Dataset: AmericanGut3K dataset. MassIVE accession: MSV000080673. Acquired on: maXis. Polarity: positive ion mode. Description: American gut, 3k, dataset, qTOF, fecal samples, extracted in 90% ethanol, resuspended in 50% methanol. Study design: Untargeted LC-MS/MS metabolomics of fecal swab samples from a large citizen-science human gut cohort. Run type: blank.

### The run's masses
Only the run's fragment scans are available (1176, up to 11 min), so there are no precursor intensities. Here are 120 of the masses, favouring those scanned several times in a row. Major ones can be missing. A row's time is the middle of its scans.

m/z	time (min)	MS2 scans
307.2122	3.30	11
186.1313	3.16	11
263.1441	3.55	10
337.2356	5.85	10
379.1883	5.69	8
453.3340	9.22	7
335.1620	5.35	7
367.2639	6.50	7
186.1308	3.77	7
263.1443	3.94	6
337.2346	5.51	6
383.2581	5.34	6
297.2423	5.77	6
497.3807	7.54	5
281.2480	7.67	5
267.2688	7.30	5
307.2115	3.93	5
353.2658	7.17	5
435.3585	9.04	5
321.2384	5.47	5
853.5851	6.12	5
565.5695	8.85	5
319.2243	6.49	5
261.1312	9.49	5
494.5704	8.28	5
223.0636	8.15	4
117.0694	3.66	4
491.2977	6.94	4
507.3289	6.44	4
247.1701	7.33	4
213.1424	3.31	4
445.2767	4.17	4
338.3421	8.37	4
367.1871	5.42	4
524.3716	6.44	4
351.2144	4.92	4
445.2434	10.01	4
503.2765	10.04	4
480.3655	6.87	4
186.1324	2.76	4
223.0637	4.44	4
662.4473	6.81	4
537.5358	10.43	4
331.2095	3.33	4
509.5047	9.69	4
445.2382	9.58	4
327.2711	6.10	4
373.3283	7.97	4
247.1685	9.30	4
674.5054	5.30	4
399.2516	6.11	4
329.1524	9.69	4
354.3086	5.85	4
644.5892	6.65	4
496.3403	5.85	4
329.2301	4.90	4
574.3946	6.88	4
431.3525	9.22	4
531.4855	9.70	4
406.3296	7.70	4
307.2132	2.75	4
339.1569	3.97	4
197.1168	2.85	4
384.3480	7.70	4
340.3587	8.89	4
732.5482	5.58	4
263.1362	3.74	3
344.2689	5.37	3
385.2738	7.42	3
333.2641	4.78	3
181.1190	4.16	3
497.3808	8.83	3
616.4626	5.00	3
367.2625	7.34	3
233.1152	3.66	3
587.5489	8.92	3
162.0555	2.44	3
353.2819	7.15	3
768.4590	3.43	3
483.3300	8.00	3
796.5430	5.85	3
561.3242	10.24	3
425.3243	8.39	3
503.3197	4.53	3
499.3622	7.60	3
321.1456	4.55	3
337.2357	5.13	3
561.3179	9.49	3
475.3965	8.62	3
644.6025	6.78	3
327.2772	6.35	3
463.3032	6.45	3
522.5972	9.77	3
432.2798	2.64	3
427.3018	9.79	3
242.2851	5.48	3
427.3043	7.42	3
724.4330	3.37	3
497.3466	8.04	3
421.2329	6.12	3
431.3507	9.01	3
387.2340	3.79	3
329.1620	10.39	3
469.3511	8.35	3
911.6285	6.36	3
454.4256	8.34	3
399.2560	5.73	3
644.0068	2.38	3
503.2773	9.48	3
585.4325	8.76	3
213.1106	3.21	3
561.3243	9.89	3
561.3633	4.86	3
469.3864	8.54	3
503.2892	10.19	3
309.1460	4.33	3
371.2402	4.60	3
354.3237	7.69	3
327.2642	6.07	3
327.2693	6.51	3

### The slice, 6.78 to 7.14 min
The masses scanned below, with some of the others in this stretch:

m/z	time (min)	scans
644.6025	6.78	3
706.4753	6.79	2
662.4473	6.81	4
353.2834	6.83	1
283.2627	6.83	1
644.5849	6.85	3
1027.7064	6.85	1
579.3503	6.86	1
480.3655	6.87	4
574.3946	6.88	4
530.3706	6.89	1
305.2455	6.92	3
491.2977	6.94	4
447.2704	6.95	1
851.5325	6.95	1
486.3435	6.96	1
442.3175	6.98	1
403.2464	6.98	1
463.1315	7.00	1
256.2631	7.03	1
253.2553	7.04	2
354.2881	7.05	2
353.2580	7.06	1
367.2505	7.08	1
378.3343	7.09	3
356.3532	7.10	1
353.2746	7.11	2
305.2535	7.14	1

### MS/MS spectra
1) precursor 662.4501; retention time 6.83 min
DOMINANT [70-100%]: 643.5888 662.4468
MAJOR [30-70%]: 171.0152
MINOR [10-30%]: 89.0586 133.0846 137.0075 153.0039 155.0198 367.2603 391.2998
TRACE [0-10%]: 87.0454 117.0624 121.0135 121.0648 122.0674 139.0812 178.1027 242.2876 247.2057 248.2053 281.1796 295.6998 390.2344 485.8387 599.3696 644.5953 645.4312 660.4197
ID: Ion formula probably C34H64NO11+. The call may need more than this one scan.

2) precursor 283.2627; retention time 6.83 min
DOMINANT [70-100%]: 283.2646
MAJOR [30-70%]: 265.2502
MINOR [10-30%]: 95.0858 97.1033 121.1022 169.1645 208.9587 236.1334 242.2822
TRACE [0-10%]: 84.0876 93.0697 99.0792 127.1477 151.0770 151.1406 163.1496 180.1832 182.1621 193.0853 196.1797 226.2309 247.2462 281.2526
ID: Ion formula C18H35O2+; adduct and structure open.

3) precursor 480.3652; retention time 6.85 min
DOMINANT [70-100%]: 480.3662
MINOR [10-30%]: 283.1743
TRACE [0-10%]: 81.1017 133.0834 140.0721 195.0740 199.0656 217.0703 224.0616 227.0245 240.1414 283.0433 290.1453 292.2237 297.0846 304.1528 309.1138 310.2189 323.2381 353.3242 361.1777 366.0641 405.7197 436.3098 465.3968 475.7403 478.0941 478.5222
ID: Ion formula probably C26H51NNaO5+. This ion alone may not settle the call.

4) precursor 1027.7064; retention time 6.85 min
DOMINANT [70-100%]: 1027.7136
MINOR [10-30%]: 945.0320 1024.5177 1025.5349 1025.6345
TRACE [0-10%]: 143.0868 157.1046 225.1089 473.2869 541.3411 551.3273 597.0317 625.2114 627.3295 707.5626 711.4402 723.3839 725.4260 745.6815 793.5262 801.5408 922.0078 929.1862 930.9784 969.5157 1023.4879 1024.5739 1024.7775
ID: Ion formula probably C51H104NaO18+. This ion alone may not settle the call.

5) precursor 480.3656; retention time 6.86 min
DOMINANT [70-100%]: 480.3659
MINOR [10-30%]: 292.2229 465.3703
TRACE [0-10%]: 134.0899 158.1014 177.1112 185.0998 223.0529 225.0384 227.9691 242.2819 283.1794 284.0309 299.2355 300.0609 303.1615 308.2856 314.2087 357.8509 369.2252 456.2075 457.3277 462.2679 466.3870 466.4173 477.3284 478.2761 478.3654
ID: Ion formula probably C26H51NNaO5+. This ion alone may not settle the call.

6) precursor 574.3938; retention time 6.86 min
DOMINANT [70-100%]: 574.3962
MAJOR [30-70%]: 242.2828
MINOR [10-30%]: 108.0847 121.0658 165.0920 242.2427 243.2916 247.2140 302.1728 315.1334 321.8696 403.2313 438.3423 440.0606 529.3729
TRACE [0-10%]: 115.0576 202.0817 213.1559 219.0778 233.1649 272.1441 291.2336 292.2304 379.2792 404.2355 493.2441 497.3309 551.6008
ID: Neutral losses: CH3NO to 529.3729.

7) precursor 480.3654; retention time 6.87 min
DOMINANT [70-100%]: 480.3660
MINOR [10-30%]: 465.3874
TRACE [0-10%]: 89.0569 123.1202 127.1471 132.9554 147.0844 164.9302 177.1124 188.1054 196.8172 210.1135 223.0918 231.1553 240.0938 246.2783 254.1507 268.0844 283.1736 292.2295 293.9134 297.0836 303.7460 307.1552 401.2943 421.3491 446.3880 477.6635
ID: Ion formula probably C26H51NNaO5+. This ion alone may not settle the call.

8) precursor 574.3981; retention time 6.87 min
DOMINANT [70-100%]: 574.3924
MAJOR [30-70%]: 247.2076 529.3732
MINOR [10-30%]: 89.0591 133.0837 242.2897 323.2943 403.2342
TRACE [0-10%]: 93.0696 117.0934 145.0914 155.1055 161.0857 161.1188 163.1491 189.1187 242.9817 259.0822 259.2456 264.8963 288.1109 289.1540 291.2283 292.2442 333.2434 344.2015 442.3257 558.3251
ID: Neutral losses: CH3NO to 529.3732. Fragments with one fitting formula: 93.0696 C7H9+, 89.0591 C4H9O2+. Possible markers: 89.0591 (polyethylene glycol unit).

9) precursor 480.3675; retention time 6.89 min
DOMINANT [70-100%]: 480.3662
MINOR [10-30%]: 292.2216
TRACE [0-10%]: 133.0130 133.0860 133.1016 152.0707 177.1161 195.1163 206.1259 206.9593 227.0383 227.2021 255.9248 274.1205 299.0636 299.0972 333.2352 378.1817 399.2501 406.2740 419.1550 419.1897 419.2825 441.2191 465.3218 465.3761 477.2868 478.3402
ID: Fragments with one fitting formula: 152.0707 C8H10NO2+, 133.1016 C10H13+, 133.0860 C6H13O3+. Possible markers: 133.0860 (polyethylene glycol unit).

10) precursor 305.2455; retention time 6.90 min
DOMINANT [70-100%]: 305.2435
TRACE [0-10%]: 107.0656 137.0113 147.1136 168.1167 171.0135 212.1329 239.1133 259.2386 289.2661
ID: Ion formula probably C18H34NaO2+. This ion alone may not settle the call.

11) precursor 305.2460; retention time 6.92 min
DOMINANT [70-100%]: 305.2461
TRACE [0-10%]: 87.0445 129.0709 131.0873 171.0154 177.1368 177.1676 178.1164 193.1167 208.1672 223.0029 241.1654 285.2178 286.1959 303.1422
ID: Ion formula probably C20H33O2+. This scan alone may not settle the call.

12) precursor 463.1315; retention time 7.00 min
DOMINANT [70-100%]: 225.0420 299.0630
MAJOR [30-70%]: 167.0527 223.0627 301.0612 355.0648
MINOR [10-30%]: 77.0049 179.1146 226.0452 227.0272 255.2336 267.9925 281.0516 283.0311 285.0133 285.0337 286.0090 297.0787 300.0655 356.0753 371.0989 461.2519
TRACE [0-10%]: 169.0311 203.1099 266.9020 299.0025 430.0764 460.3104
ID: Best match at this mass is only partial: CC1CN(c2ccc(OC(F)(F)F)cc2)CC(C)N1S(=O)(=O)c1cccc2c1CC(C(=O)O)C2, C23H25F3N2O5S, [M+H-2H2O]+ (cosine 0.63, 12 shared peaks).

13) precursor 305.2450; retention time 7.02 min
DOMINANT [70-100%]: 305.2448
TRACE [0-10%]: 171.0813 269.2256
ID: Ion formula C18H34NaO2+; adduct and structure open. This ion alone may not settle the call.

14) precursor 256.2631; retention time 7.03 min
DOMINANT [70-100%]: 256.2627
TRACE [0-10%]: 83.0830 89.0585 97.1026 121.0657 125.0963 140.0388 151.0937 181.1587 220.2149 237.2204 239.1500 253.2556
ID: Ion formula C16H34NO+; adduct and structure open. This scan alone may not settle the call.

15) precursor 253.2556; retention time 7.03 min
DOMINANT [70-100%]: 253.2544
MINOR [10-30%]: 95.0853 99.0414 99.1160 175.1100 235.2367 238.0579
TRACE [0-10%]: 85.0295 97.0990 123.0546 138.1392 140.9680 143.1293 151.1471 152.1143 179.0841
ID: Not annotated.

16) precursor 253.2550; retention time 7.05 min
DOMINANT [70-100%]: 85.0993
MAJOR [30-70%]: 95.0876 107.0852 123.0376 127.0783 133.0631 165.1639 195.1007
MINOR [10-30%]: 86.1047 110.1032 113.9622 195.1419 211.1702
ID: Not annotated.

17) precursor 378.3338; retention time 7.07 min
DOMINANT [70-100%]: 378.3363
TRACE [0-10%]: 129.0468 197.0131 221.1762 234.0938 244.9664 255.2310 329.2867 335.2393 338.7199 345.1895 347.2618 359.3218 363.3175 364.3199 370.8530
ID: Ion formula probably C24H44NO2+. This scan alone may not settle the call.

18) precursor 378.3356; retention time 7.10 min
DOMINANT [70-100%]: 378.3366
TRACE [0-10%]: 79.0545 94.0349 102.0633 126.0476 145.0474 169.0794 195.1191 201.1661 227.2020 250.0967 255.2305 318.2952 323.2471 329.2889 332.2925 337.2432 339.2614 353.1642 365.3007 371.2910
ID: Ion formula probably C24H44NO2+. This scan alone may not settle the call.

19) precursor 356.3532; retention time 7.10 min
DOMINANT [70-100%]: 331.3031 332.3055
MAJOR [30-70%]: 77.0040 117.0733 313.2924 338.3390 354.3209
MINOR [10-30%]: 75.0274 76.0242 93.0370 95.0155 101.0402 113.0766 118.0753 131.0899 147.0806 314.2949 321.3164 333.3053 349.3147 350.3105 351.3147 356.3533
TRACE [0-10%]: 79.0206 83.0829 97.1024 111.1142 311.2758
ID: Ion formula probably C22H46NO2+. Much of the strong signal is not assigned to this ion.

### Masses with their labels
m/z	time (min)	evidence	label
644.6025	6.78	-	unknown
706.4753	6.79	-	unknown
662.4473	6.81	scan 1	tentatively C34H64NO11+
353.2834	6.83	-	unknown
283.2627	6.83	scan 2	probably C18H35O2+
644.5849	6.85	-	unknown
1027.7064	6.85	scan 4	tentatively C51H104NaO18+
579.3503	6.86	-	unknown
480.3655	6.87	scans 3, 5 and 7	tentatively C26H51NNaO5+
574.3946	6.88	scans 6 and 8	unknown
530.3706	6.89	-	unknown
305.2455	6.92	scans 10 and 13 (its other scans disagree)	tentatively C18H34NaO2+
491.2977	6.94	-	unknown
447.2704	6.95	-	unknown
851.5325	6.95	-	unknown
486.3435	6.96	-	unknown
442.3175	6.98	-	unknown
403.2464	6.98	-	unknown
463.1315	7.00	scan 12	unknown
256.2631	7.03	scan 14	probably C16H34NO+
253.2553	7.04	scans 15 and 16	unknown
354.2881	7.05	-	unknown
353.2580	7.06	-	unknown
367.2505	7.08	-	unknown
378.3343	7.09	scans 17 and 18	tentatively C24H44NO2+
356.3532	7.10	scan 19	tentatively C22H46NO2+ (the spectrum may be mixed)
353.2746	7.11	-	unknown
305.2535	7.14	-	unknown